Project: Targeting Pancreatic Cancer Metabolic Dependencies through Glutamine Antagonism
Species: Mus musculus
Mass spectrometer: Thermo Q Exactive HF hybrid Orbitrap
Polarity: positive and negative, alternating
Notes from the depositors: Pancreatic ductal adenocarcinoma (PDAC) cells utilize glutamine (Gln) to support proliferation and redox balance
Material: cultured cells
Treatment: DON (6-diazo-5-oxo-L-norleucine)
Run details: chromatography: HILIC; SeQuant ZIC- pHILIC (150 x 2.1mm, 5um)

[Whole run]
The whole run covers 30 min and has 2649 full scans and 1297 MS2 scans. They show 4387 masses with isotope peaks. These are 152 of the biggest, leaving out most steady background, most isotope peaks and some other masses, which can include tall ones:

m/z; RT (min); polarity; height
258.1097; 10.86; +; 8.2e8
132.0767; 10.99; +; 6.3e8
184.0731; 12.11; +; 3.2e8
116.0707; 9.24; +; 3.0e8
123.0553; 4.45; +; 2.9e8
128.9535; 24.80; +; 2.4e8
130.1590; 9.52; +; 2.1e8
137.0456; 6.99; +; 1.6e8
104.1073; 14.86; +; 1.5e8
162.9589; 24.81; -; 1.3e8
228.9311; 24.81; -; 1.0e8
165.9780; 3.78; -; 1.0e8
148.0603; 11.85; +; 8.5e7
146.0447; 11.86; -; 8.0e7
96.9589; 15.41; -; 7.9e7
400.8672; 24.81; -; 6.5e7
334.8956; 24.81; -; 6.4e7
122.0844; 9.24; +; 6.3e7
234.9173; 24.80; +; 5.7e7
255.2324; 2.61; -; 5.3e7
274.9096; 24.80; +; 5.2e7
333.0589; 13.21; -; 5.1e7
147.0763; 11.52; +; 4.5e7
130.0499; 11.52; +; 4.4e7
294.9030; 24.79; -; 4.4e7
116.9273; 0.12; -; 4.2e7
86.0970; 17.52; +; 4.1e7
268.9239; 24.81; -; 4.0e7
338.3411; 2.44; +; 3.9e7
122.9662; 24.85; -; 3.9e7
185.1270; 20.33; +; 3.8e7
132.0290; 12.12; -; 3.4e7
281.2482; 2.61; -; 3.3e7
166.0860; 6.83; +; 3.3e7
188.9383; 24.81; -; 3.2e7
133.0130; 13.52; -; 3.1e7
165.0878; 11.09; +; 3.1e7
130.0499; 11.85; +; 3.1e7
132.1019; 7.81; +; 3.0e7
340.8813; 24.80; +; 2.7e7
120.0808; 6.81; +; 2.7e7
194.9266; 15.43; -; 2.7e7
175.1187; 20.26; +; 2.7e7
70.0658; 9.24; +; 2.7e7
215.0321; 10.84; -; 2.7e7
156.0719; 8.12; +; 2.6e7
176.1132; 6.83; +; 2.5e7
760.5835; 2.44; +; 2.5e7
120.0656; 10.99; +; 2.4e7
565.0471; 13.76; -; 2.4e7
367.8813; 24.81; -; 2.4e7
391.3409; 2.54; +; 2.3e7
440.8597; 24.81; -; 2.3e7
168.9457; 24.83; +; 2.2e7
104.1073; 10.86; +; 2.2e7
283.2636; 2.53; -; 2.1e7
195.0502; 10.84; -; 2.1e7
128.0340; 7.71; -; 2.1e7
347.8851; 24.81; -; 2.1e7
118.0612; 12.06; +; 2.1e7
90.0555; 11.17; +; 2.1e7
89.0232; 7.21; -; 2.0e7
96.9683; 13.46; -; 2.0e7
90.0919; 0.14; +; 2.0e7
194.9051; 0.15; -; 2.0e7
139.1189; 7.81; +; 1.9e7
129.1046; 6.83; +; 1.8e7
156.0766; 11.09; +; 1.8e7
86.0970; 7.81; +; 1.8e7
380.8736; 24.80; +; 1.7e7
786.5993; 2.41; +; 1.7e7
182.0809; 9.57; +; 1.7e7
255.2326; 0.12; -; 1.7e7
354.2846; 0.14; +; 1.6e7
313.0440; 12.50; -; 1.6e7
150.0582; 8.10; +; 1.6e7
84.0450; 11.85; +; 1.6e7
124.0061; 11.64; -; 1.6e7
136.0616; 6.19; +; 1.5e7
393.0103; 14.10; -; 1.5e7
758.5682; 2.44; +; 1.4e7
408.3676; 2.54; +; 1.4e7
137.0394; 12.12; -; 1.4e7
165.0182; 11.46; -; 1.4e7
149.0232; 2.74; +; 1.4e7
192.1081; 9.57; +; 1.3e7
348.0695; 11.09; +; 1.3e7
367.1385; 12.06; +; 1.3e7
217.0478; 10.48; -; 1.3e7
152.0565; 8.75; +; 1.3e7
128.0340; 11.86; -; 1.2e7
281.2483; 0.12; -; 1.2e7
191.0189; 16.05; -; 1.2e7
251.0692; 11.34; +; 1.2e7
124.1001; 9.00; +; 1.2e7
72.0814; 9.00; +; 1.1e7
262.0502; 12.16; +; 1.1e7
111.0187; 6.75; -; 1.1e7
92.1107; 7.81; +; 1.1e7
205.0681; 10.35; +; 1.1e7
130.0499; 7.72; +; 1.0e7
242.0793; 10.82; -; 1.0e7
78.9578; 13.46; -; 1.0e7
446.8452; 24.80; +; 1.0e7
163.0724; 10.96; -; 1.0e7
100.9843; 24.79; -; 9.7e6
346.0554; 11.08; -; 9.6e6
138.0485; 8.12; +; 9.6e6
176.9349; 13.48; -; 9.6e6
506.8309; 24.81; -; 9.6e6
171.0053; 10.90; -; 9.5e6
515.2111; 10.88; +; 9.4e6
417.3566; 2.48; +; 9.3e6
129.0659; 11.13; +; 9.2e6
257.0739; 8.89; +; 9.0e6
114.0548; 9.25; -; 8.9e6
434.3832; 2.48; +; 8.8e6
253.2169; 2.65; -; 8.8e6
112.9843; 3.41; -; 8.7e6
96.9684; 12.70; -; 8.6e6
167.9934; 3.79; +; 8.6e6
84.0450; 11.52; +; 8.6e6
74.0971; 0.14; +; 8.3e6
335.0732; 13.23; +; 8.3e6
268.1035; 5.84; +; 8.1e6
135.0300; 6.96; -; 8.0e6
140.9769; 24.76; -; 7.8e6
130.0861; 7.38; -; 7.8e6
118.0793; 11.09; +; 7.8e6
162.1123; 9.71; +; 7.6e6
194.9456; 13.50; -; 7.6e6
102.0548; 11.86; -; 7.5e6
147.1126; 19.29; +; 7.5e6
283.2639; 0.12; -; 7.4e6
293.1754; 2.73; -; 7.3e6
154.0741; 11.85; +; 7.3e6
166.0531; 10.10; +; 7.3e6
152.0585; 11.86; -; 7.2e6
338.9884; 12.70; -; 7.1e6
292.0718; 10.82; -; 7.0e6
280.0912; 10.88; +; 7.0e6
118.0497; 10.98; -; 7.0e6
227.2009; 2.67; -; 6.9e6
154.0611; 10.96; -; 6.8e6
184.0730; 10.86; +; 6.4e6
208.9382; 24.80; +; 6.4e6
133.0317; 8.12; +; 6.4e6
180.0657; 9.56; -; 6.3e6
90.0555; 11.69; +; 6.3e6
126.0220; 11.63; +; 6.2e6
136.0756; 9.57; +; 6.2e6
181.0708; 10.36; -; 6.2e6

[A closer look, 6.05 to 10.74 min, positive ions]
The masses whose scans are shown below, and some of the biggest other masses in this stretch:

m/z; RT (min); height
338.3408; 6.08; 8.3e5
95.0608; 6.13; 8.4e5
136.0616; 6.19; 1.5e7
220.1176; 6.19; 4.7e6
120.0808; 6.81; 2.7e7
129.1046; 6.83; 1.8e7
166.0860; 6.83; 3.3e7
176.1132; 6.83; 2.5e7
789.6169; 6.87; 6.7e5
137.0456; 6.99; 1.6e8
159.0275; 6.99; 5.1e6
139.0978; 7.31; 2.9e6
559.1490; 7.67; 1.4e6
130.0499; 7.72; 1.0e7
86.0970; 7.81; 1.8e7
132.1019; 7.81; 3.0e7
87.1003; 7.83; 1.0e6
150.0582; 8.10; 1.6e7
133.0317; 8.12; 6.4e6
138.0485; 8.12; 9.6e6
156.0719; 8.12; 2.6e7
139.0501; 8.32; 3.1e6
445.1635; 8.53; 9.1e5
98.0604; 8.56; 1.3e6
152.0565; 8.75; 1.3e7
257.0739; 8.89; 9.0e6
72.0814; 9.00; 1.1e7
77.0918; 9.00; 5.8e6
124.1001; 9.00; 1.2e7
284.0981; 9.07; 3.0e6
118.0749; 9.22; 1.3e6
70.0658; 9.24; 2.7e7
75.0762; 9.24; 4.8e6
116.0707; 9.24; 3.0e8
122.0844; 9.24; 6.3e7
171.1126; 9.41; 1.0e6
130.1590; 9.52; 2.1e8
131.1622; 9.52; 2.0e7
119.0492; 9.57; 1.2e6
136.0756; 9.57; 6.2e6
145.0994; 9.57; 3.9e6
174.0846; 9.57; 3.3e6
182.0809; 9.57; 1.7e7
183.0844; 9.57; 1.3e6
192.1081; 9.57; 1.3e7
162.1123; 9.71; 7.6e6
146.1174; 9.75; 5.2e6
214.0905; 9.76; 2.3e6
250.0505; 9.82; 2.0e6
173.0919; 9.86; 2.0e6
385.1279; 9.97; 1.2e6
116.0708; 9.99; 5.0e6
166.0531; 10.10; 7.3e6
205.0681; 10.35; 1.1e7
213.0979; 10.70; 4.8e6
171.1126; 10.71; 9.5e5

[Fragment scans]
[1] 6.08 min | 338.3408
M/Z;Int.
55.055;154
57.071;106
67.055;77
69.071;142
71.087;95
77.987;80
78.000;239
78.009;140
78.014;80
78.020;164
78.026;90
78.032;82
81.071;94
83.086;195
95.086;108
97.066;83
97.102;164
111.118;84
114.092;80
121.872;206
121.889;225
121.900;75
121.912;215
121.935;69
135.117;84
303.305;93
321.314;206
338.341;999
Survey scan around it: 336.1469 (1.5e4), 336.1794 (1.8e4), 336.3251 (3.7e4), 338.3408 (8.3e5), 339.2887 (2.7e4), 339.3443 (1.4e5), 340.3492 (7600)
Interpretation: Mass differences fit H2O + NH3 to 303.305.

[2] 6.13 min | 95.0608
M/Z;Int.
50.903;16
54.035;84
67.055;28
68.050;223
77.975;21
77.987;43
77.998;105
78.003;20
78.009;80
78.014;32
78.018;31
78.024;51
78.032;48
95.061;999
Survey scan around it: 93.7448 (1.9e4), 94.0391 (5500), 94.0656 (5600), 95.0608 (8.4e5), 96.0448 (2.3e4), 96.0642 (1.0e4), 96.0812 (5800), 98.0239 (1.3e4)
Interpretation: The ion is C5H7N2+.

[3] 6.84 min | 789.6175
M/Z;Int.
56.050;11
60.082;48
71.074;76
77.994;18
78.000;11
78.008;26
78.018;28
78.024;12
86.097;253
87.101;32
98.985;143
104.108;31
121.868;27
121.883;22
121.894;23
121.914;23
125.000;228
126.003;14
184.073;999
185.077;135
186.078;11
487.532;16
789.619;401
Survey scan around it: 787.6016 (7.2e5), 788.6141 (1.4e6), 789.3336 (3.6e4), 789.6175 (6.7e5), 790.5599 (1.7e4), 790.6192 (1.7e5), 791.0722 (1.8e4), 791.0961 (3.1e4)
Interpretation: [M+H]+ of PC 36:1, C44H86NO8P. What was isolated is the M+1 isotope of that ion.

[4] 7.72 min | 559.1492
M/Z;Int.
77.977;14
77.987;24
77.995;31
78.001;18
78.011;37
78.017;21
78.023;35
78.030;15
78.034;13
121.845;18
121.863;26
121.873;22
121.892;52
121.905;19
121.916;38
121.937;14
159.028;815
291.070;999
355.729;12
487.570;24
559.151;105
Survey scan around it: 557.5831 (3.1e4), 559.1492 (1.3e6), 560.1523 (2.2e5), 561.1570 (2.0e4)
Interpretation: The ion is C20H24N8NaO10+. A better scan would help confirm this.

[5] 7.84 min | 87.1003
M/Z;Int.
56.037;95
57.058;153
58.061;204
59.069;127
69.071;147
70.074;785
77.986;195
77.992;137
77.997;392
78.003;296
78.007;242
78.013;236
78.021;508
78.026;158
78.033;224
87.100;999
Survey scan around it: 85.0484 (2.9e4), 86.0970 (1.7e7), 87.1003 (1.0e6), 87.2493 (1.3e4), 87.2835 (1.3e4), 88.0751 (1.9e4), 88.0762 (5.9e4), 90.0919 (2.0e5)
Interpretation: Mass differences fit NH3 to 70.074, C2H4 to 59.069.

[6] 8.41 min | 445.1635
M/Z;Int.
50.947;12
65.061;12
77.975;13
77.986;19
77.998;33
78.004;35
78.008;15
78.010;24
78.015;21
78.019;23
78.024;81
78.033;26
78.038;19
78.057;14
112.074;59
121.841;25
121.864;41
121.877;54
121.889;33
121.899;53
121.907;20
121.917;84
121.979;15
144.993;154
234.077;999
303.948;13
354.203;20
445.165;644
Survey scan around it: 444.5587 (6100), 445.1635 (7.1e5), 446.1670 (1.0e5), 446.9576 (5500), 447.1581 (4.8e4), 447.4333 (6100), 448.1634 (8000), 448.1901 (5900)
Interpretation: Best ion formula, uncertain: C14H34N2NaO8S2+.

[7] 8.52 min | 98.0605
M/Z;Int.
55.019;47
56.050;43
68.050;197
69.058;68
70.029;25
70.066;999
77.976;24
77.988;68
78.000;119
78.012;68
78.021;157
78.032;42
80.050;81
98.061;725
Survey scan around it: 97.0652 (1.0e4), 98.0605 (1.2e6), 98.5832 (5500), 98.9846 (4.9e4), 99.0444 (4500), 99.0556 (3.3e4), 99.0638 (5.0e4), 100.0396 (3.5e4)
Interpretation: Mass differences fit CO to 70.066, CH2O to 68.050.

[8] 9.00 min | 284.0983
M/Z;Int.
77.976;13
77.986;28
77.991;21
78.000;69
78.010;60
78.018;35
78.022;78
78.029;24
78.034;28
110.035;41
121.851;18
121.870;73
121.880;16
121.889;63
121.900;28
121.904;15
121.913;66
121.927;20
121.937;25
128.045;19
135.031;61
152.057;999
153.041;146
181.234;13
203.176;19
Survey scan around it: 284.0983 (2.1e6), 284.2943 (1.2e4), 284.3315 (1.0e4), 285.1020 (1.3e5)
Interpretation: Likely formula C10H13N5O5 ([M+H]+, ion C10H14N5O5+). A better scan would help confirm this.
Peak assignments: 110.035 C4H4N3O+ loss of C6H10N2O4; 135.031 C5H3N4O+ loss of C5H11NO4; 153.041 C5H5N4O2+ loss of C5H9NO3
Structure candidates for C10H13N5O5 [M+H]+, most likely first: 35% Guanosine, Nc1nc2c(ncn2C2OC(CO)C(O)C2O)c(=O)[nH]1; 4% Crotonoside, Nc1nc(O)nc2c1ncn2C1OC(CO)C(O)C1O; 61% not listed

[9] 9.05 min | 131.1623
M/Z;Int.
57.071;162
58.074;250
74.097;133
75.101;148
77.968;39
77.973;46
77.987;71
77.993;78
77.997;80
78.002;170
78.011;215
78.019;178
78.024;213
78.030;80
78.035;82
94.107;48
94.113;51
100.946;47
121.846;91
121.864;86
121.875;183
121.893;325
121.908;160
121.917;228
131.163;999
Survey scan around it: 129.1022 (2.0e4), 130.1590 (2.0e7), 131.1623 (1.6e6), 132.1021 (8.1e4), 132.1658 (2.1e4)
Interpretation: Best ion formula, uncertain: C8H20N+. What was isolated is the M+1 isotope of that ion.

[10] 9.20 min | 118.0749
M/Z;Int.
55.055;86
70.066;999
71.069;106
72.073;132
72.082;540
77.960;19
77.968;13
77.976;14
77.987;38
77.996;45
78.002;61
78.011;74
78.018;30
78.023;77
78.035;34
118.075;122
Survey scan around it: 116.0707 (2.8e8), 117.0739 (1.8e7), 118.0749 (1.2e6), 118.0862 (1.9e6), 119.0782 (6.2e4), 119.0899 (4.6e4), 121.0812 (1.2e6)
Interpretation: Unassigned. The spectrum may be mixed.

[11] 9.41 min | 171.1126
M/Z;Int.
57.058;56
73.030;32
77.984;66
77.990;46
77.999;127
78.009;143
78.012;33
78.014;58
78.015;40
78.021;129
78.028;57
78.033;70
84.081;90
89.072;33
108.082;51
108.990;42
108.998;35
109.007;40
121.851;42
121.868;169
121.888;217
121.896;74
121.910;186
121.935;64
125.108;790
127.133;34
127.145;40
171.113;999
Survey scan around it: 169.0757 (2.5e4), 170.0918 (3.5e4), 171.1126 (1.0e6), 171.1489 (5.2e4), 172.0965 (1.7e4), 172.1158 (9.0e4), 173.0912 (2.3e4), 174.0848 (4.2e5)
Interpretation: Likely formula C8H14N2O2 ([M+H]+, ion C8H15N2O2+). Class: Carboxylic acids and derivatives.
Peak assignments: 78.021 C4H2N2+•; 78.033 C5H4N+; 84.081 C5H10N+ loss of C3H5NO2; 89.072 C3H9N2O+ loss of C5H6O; 108.082 C7H10N+ loss of CH5NO2; 125.108 C7H13N2+ loss of CH2O2; 171.113 precursor

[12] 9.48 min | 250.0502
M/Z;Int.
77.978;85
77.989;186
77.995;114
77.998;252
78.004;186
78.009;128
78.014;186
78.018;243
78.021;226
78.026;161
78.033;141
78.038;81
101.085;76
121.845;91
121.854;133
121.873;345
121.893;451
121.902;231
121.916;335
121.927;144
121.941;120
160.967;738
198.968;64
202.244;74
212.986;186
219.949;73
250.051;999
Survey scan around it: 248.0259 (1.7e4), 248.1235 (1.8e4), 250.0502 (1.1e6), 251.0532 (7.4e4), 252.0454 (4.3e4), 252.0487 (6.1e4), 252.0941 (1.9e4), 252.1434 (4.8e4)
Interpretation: Reads as inorganic or metal-containing ion. A better scan would help confirm this.

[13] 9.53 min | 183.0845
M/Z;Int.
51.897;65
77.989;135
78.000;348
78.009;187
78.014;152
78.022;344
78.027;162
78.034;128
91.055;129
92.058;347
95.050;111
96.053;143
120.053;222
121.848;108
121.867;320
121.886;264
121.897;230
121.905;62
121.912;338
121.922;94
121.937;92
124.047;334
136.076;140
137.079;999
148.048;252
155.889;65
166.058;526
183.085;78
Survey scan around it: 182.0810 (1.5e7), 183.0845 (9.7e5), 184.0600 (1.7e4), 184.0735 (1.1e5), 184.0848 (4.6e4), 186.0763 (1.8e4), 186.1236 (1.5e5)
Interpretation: The ion is C9H12NO3+. What was isolated is the M+1 isotope of that ion.

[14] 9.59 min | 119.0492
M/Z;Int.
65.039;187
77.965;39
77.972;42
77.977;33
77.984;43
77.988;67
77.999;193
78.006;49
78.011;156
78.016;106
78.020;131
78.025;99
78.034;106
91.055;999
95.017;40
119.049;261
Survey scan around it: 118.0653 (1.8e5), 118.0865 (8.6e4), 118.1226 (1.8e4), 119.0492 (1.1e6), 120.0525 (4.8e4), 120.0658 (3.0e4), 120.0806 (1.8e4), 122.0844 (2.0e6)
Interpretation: Best ion formula, uncertain: C8H7O+.
Peak assignments: 65.039 C5H5+ loss of C3H2O; 91.055 C7H7+ loss of CO; 119.049 precursor

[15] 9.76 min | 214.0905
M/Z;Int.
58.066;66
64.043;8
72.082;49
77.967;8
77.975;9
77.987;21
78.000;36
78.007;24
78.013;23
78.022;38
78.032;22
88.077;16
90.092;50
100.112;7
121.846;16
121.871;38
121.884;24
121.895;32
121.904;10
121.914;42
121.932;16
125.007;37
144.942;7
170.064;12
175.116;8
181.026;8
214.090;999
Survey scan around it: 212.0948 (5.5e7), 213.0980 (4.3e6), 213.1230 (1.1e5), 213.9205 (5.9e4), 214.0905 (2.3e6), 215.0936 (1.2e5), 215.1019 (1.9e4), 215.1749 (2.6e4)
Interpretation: Not annotated.

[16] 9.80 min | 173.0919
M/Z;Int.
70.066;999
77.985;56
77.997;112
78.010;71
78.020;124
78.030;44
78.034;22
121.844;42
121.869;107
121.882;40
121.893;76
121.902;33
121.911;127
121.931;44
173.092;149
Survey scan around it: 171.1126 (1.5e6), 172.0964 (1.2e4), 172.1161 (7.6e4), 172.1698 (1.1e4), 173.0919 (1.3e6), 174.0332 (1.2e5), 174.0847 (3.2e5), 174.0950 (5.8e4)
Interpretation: Likely formula C7H12N2O3 ([M+H]+, ion C7H13N2O3+). Class: Carboxylic acids and derivatives.
Peak assignments: 70.066 C4H8N+ loss of C3H5NO3; 77.997 C4NO+; 173.092 precursor
Structure candidates for C7H12N2O3 [M+H]+, most likely first: 10% H-pro-gly-oh, O=C(O)CNC(=O)C1CCCN1; 3% Glycyl-L-proline, NCC(=O)N1CCCC1C(=O)O; 87% not listed

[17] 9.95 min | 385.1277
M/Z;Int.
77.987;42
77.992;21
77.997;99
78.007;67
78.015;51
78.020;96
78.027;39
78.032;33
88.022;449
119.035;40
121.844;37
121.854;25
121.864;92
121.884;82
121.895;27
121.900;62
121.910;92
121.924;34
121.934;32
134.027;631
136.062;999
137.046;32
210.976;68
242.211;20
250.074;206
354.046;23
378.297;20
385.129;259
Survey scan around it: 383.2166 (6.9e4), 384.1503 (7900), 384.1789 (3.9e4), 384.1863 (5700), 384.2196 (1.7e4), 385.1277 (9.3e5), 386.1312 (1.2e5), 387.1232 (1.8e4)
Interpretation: Likely S-adenosylhomocysteine, Nc1ncnc2c1ncn2C1OC(CSCCC(N)C(=O)O)C(O)C1O (C14H20N6O5S, [M+H]+). Class: 5'-deoxyribonucleosides.
Peak assignments: 77.997 C4NO+; 78.020 CH4NO3+; 88.022 C3H6NS+; 134.027 C4H8NO2S+ from *SCCC(N)C(=O)O; 250.074 C13H8N5O+; 385.129 precursor
Structure candidates for C14H20N6O5S [M+H]+, most likely first: 87% S-adenosylhomocysteine, Nc1ncnc2c1ncn2C1OC(CSCCC(N)C(=O)O)C(O)C1O; 13% not listed

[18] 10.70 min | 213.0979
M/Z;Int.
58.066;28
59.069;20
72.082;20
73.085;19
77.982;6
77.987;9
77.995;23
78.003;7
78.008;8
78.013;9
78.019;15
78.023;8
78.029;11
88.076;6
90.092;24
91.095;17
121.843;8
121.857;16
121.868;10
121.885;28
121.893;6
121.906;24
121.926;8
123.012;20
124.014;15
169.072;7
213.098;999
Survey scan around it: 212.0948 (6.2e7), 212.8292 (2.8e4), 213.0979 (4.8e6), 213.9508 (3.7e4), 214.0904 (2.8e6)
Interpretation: The ion is C7H18NO4S+. What was isolated is the M+1 isotope of that ion.

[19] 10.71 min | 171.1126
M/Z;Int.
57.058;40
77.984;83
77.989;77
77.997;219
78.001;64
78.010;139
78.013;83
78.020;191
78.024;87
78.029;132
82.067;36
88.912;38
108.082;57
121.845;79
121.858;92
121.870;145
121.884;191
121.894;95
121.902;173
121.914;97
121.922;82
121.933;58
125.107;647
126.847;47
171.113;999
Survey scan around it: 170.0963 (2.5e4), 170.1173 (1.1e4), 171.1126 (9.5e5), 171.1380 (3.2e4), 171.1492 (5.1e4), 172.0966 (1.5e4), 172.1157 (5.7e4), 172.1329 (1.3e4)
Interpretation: Likely formula C8H14N2O2 ([M+H]+, ion C8H15N2O2+).

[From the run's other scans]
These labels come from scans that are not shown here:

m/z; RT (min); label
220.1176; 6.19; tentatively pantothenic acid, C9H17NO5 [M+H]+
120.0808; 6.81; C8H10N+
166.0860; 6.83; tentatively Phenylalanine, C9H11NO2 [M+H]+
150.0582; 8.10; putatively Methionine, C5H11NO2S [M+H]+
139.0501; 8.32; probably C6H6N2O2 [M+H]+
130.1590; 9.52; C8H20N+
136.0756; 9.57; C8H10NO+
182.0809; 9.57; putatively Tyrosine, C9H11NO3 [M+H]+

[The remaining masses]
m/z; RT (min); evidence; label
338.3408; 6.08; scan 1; unknown
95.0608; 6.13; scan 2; probably C5H7N2+
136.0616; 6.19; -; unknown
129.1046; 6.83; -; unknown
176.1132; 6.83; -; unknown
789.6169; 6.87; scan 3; perhaps an isotope peak of C44H87NO8P+
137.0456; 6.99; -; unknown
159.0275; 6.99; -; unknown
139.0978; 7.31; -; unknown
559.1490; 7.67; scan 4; probably C20H24N8NaO10+
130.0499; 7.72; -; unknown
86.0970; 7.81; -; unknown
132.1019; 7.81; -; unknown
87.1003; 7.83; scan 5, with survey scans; probably an isotope peak of 86.0970
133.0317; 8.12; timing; probably [M+H-NH3]+ of the molecule that gives 150.0582 (putatively Methionine)
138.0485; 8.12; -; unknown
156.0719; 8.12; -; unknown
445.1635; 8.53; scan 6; tentatively C14H34N2NaO8S2+
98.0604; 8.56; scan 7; unknown
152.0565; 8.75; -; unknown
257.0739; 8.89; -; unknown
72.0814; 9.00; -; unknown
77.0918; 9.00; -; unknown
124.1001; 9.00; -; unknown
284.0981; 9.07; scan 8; probably C10H13N5O5 [M+H]+
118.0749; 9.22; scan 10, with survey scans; probably an isotope peak of 116.0707
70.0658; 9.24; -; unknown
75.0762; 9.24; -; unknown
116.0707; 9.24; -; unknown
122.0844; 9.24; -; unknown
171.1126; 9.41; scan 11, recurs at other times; probably C8H14N2O2 [M+H]+ (perhaps background, or a peak's tail)
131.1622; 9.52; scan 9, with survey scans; probably an isotope peak of 130.1590
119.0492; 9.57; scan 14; tentatively C8H7O+
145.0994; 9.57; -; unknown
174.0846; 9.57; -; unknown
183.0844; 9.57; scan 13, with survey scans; probably an isotope peak of 182.0809
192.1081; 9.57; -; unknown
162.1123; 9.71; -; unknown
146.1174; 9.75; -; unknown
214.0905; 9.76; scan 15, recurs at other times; unknown (perhaps background, or a peak's tail)
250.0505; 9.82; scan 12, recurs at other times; probably an inorganic or metal-containing ion (perhaps background, or a peak's tail)
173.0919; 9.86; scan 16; probably C7H12N2O3 [M+H]+
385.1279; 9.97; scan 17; likely S-adenosylhomocysteine, C14H20N6O5S [M+H]+
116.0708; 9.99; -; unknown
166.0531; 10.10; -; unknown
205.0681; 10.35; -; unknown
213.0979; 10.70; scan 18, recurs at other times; perhaps an isotope peak of C7H18NO4S+ (perhaps background, or a peak's tail)
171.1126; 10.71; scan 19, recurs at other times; probably C8H14N2O2 [M+H]+ (perhaps background, or a peak's tail)

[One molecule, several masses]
- At 8.10 min, 2 masses probably come from one molecule, putatively Methionine (C5H11NO2S): 150.0582 [M+H]+ and 133.0317 [M+H-NH3]+.